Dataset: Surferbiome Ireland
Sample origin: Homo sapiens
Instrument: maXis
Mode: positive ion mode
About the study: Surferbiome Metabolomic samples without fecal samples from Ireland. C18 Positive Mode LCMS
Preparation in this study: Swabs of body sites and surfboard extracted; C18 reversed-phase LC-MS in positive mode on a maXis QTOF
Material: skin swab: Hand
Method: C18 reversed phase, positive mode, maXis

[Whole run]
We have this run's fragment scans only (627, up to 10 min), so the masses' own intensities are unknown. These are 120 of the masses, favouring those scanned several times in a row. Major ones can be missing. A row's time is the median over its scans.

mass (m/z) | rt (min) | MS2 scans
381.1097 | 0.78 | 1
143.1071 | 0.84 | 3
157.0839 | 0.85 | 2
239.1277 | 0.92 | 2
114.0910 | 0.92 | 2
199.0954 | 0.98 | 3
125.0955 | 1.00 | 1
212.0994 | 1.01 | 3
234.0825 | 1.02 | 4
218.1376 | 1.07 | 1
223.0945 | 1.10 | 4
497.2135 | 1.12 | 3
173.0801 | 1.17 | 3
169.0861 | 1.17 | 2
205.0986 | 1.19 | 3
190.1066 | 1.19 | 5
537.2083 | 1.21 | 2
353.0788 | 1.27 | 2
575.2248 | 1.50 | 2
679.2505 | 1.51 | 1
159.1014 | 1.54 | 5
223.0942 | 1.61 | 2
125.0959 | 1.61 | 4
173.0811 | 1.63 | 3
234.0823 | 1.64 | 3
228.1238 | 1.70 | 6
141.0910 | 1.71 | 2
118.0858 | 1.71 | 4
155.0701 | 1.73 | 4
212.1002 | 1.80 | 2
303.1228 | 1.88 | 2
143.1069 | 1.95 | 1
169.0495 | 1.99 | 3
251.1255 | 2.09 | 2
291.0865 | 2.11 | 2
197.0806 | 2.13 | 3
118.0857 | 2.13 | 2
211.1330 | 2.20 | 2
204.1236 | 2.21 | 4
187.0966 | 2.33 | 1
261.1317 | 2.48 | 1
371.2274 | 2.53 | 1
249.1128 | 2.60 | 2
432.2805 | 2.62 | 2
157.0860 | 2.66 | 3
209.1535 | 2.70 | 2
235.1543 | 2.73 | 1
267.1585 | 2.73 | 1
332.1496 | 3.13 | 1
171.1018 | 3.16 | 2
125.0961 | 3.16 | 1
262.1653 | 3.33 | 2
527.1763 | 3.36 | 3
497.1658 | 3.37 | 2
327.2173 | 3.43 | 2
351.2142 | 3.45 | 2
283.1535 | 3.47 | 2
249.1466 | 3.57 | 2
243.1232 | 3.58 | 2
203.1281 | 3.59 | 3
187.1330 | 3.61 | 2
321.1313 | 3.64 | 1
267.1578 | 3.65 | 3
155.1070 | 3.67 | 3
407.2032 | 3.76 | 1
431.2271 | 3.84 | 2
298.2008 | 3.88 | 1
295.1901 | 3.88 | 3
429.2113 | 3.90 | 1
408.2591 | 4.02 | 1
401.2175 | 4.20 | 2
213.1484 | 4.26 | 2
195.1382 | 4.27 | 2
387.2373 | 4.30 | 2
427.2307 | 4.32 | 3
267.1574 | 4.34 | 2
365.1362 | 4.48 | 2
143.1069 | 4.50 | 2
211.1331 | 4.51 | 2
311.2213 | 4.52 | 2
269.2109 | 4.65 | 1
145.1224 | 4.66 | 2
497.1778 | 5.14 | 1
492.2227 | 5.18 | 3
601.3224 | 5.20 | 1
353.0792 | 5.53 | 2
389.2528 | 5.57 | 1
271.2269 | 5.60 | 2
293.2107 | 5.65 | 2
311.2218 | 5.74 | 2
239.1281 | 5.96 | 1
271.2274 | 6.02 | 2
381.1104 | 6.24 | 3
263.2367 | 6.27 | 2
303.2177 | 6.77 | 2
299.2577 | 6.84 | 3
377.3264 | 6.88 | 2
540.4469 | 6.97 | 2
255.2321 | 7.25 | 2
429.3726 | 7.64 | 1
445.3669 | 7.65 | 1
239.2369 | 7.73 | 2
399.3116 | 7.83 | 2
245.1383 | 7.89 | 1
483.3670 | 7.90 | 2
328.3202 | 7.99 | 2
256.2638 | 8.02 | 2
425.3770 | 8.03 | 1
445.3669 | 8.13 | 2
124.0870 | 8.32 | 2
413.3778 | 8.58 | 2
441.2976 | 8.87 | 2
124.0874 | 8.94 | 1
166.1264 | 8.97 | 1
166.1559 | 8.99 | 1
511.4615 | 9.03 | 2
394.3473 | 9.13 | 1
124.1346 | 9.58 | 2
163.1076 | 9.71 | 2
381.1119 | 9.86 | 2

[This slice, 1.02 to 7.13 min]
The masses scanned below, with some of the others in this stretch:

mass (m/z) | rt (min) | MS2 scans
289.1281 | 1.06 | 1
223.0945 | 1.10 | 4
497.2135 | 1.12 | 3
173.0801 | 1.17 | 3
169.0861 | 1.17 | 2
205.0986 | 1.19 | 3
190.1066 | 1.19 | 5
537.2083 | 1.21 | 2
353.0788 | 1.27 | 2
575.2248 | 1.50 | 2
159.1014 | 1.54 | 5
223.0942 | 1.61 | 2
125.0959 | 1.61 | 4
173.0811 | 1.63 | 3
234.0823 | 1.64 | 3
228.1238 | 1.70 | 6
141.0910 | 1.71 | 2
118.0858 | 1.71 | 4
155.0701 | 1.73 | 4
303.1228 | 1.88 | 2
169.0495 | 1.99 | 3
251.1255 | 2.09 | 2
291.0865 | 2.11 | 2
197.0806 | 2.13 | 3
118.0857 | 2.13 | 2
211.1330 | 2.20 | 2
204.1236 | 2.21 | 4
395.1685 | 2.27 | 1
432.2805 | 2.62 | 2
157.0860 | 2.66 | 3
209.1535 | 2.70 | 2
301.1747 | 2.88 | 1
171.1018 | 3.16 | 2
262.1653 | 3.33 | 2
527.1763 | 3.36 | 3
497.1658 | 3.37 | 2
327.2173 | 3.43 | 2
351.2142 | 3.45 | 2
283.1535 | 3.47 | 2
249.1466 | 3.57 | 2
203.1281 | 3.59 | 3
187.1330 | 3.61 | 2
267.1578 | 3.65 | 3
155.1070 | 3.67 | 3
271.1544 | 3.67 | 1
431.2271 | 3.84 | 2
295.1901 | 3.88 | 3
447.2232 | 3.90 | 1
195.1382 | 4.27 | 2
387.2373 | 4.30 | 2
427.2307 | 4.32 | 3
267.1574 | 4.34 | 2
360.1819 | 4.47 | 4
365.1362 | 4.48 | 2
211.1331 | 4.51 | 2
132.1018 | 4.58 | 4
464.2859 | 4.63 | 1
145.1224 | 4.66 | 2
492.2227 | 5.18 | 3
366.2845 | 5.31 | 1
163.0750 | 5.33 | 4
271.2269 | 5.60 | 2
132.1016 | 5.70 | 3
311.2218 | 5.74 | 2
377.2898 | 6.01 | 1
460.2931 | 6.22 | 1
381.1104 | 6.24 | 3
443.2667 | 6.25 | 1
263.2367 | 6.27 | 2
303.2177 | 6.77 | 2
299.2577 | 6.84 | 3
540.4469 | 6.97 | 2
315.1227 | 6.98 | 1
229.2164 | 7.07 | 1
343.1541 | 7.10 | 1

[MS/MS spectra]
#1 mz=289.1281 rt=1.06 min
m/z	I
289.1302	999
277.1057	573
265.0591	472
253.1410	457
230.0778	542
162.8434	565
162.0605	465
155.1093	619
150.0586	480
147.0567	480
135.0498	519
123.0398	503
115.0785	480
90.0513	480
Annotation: No confident formula. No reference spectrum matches.

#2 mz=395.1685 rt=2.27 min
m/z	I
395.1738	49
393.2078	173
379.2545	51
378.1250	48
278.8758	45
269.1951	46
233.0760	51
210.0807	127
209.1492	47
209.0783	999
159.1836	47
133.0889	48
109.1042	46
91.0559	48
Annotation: Best ion formula, uncertain: C18H28NaO8+.

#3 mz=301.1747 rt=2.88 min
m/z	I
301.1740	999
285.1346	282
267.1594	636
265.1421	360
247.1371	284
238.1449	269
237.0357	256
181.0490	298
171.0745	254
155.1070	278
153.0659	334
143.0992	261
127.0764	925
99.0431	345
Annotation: Small ions: 155.1070 C9H15O2+. No confident formula. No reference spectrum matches.

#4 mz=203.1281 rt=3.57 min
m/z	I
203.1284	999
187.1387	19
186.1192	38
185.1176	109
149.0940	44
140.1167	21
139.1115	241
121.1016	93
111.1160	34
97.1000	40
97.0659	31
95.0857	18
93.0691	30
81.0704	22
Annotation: C10H19O4+; most likely C10H18O4 as [M+H]+. No structure assigned.
Possible structures for C10H18O4 [M+H]+ (probability):
- Sebacic acid, O=C(O)CCCCCCCCC(=O)O: 0.48
- none of these: 0.52

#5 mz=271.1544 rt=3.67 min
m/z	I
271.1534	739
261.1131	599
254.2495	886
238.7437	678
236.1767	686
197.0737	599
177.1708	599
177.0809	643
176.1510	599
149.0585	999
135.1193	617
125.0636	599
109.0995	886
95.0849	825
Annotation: Best ion formula, uncertain: C14H23O5+. Much of the strong signal is not assigned to this ion.

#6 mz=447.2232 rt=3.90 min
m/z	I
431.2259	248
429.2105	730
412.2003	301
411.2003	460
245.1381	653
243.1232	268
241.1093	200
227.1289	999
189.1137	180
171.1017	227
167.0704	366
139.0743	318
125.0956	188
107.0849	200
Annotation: Losses from the precursor: H2O to 429.2105, 2 H2O to 411.2003. Best ion formula, uncertain: C21H35O10+. A better scan would help confirm this.

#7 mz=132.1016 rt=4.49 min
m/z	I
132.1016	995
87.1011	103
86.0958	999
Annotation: C6H14NO2+; most likely C6H13NO2 as [M+H]+. No structure assigned.
Possible structures for C6H13NO2 [M+H]+ (probability):
- Leucine, CC(C)CC(N)C(=O)O: 0.28
- Isoleucine, CCC(C)C(N)C(=O)O: 0.08
- none of these: 0.64

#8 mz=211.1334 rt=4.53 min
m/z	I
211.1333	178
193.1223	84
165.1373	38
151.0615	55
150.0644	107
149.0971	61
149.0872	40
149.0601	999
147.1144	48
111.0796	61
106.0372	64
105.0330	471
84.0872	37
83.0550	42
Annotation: C12H19O3+; most likely C12H18O3 as [M+H]+. No structure assigned.

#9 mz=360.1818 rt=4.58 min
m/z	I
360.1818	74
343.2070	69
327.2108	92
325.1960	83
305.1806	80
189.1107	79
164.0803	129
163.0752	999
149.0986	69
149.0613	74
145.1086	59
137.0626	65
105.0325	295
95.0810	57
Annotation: Best ion formula, uncertain: C20H26NO5+.

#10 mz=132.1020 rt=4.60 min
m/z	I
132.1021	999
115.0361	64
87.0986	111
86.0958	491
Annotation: C6H14NO2+; most likely C6H13NO2 as [M+H]+. No structure assigned. Class: Carboxylic acids and derivatives.
Possible structures for C6H13NO2 [M+H]+ (probability):
- Isoleucine, CCC(C)C(N)C(=O)O: 0.26
- Leucine, CC(C)CC(N)C(=O)O: 0.04
- none of these: 0.70

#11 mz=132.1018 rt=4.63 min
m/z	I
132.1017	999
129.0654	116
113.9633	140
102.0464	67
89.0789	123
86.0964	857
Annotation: C6H14NO2+; most likely C6H13NO2 as [M+H]+. No structure assigned.
Possible structures for C6H13NO2 [M+H]+ (probability):
- Isoleucine, CCC(C)C(N)C(=O)O: 0.26
- Leucine, CC(C)CC(N)C(=O)O: 0.05
- none of these: 0.69

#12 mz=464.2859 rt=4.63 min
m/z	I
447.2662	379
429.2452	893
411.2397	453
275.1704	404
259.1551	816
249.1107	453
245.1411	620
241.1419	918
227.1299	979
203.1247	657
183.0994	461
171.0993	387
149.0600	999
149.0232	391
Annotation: Best ion formula, uncertain: C22H42NO9+. This spectrum alone may not be enough to confirm it.

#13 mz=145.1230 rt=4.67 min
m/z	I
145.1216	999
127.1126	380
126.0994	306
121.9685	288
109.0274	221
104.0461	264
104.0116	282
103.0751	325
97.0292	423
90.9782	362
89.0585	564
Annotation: Losses from the precursor: H2O to 127.1126, C3H6 to 103.0751. C8H17O2+; most likely C8H16O2 as [M+H]+. No structure assigned.

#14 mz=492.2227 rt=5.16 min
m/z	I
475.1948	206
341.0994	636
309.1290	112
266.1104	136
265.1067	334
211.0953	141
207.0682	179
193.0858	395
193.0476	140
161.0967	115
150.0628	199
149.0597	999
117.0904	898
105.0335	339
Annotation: Losses from the precursor: NH3 to 475.1948. C25H34NO9+; most likely C25H30O9 as [M+NH4]+. No structure assigned. A better scan would help confirm this.

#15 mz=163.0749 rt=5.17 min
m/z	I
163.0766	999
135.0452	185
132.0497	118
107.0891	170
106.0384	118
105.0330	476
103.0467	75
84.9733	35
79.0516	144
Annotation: Best ion formula, uncertain: C10H11O2+.

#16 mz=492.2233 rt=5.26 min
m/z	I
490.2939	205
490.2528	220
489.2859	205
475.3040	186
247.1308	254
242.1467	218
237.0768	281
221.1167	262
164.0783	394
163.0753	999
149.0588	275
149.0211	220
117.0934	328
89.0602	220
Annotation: Best ion formula, uncertain: C25H34NO9+. A better scan would help confirm this.

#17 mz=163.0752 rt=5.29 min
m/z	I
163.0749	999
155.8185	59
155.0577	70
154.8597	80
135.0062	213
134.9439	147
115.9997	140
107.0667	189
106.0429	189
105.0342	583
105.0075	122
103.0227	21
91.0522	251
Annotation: C10H11O2+; most likely C10H10O2 as [M+H]+. No structure assigned.

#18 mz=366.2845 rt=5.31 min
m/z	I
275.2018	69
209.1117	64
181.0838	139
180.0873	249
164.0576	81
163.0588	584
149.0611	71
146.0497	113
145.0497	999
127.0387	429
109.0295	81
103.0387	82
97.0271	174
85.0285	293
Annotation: Small ions: 103.0387 C4H7O3+, 85.0285 C4H5O2+. No confident formula. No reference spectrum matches.

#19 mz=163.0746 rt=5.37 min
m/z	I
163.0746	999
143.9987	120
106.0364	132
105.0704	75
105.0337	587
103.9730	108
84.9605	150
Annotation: Best ion formula, uncertain: C10H11O2+. A better scan would help confirm this.
Possible structures for C10H10O2 [M+H]+ (probability):
- Benzoylacetone, CC(=O)CC(=O)c1ccccc1: 0.16
- Allyl benzoate, C=CCOC(=O)c1ccccc1: 0.09
- [6-(2-methoxyethenyl)cyclohexa-2,4-dien-1-ylidene]methanone, COC=CC1C=CC=CC1=C=O: 0.05
- none of these: 0.70

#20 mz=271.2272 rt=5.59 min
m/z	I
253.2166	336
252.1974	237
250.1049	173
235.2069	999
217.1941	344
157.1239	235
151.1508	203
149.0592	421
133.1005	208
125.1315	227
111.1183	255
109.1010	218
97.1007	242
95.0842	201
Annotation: Losses from the precursor: H2O to 253.2166, 3 H2O to 217.1941. C16H31O3+; most likely C16H30O3 as [M+H]+. No structure assigned.

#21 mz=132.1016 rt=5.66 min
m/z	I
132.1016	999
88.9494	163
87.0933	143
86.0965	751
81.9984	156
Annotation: C6H14NO2+; most likely C6H13NO2 as [M+H]+. No structure assigned.
Possible structures for C6H13NO2 [M+H]+ (probability):
- Isoleucine, CCC(C)C(N)C(=O)O: 0.15
- Leucine, CC(C)CC(N)C(=O)O: 0.05
- none of these: 0.80

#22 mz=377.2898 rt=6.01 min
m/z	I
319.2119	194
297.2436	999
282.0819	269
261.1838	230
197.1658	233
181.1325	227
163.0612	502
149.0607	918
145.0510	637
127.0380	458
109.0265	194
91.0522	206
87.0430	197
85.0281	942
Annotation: Best ion formula, uncertain: C20H41O6+.

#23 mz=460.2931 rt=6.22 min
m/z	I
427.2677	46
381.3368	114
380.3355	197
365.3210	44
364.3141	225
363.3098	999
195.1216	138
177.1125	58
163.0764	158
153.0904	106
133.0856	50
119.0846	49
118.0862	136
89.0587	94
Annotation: Losses from the precursor: SO3 to 380.3355. Tentatively CCCCCCCCCCCCOCCOCCOCCOCCOS(=O)(=O)O or a related isomer (C20H42O8S, [M+NH4]+).

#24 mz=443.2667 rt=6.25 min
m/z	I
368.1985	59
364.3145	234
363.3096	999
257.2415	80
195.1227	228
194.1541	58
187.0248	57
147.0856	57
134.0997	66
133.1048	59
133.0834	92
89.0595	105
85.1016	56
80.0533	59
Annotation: Elutes with scan 23, and together they fit one molecule, C20H42O8S, as [M+NH4]+ there and [M+H]+ here. Without that clue: Losses from the precursor: SO3 to 363.3096. Small ions: 89.0595 C4H9O2+, 85.1016 C6H13+. No confident formula. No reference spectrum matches.

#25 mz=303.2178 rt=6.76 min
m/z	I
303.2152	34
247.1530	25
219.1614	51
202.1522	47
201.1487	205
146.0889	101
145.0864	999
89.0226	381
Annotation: C16H31O5+; most likely C16H30O5 as [M+H]+. No structure assigned. Class: Fatty Acyls.
Possible structures for C16H30O5 [M+H]+ (probability):
- dibutyl 2-butoxybutanedioate, CCCCOC(=O)CC(OCCCC)C(=O)OCCCC: 0.50
- bis(2-methylpropyl) 2-(2-methylpropoxy)butanedioate, CC(C)COC(=O)CC(OCC(C)C)C(=O)OCC(C)C: 0.15
- none of these: 0.35

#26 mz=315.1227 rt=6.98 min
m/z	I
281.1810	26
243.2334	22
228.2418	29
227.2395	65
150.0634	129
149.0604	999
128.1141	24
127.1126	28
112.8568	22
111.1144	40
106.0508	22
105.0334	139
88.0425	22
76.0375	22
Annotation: C18H19O5+; most likely C18H18O5 as [M+H]+. No structure assigned. A better scan would help confirm this.
Possible structures for C18H18O5 [M+H]+ (probability):
- Diethylene glycol dibenzoate, O=C(OCCOCCOC(=O)c1ccccc1)c1ccccc1: 0.28
- none of these: 0.72

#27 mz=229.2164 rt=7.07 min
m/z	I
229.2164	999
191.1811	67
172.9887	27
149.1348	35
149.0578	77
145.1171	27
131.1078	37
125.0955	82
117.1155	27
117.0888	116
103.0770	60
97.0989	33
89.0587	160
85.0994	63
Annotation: Composition C14H29O2+; not identified further.

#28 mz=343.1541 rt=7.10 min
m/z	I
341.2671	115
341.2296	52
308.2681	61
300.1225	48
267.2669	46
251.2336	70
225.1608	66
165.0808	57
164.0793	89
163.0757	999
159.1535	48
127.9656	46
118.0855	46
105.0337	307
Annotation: Tentatively Di(propylene glycol) dibenzoate, CC(COCC(C)OC(=O)c1ccccc1)OC(=O)c1ccccc1 (C20H22O5, [M+H]+).
Possible structures for C20H22O5 [M+H]+ (probability):
- Di(propylene glycol) dibenzoate, CC(COCC(C)OC(=O)c1ccccc1)OC(=O)c1ccccc1: 0.54
- 3-(3-benzoyloxypropoxy)propyl benzoate, O=C(OCCCOCCCOC(=O)c1ccccc1)c1ccccc1: 0.09
- 2-(2-benzoyloxypropoxy)propyl benzoate, CC(COC(=O)c1ccccc1)OCC(C)OC(=O)c1ccccc1: 0.08
- none of these: 0.29

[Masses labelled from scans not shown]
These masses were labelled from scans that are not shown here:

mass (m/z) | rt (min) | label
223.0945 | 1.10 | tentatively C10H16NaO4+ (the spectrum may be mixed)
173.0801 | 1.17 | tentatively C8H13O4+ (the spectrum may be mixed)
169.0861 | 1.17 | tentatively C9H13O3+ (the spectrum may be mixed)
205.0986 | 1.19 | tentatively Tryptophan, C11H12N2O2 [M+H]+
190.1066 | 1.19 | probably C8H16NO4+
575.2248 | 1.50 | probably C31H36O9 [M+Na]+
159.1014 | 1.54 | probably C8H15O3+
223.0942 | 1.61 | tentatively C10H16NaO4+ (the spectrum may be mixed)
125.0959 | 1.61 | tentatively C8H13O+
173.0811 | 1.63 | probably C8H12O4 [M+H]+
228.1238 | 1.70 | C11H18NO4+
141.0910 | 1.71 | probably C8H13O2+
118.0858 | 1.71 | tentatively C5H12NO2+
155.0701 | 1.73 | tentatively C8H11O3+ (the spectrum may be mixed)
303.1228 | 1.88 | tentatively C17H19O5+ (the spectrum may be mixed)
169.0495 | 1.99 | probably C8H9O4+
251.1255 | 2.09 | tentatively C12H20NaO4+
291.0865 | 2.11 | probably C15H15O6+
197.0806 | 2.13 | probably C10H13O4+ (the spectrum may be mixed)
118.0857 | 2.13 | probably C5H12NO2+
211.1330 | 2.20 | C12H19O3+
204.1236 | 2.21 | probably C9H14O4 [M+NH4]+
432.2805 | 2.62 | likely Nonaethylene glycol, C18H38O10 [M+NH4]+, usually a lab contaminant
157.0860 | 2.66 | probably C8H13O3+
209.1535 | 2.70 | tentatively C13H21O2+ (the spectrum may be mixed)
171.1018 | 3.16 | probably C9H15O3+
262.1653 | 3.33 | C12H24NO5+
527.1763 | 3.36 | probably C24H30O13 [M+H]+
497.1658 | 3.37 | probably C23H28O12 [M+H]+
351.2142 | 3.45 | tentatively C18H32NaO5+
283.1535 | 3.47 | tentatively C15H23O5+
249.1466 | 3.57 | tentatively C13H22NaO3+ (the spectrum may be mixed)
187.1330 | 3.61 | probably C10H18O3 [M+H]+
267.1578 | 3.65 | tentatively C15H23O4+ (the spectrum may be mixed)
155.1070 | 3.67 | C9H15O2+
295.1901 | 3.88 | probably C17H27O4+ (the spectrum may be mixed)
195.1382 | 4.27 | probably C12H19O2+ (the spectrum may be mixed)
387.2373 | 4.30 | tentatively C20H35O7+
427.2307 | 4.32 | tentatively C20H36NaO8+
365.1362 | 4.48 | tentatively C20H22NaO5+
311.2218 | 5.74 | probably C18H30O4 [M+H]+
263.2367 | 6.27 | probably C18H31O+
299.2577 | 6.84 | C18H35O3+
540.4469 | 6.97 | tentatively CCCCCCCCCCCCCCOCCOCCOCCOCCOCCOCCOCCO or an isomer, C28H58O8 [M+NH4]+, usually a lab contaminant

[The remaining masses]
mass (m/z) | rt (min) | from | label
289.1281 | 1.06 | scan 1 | no label
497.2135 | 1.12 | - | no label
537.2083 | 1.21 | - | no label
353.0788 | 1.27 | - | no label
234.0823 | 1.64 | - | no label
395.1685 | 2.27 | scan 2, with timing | probably [2M+Na]+ of the molecule that gives 204.1236 (C9H14O4)
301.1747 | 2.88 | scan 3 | no label
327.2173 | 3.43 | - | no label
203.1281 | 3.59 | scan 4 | probably C10H18O4 [M+H]+
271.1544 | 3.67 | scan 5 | tentatively C14H23O5+ (the spectrum may be mixed)
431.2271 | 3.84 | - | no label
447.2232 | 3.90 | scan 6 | tentatively C21H35O10+
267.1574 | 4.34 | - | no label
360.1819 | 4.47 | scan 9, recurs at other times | tentatively C20H26NO5+ (perhaps background, or a peak's tail)
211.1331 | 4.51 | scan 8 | probably C12H18O3 [M+H]+
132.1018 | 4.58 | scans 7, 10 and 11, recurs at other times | probably C6H13NO2 [M+H]+ (perhaps background, or a peak's tail)
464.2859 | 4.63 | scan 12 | tentatively C22H42NO9+
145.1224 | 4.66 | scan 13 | probably C8H16O2 [M+H]+
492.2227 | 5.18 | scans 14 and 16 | probably C25H30O9 [M+NH4]+
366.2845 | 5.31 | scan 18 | no label
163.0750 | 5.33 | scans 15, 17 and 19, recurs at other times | probably C10H10O2 [M+H]+ (perhaps background, or a peak's tail)
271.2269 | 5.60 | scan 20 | probably C16H30O3 [M+H]+
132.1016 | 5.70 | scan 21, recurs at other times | probably C6H13NO2 [M+H]+ (perhaps background, or a peak's tail)
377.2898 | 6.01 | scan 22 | tentatively C20H41O6+
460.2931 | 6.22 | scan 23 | tentatively CCCCCCCCCCCCOCCOCCOCCOCCOS(=O)(=O)O or an isomer, C20H42O8S [M+NH4]+, usually a lab contaminant
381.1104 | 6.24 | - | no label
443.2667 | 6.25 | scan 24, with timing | probably [M+H]+ of the molecule that gives 460.2931 (tentatively CCCCCCCCCCCCOCCOCCOCCOCCOS(=O)(=O)O or an isomer), usually a lab contaminant
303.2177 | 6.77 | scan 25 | probably C16H30O5 [M+H]+
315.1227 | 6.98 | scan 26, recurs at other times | probably C18H18O5 [M+H]+ (perhaps background, or a peak's tail)
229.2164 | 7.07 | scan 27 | probably C14H29O2+
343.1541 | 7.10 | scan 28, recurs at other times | tentatively Di(propylene glycol) dibenzoate, C20H22O5 [M+H]+, usually a lab contaminant (perhaps background, or a peak's tail)

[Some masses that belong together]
- At 2.21 min, 2 masses probably come from one molecule, C9H14O4: 204.1236 [M+NH4]+ and 395.1685 [2M+Na]+.
- At 6.22 min, 2 masses probably come from one molecule, tentatively CCCCCCCCCCCCOCCOCCOCCOCCOS(=O)(=O)O or an isomer (C20H42O8S), usually a lab contaminant: 460.2931 [M+NH4]+ and 443.2667 [M+H]+.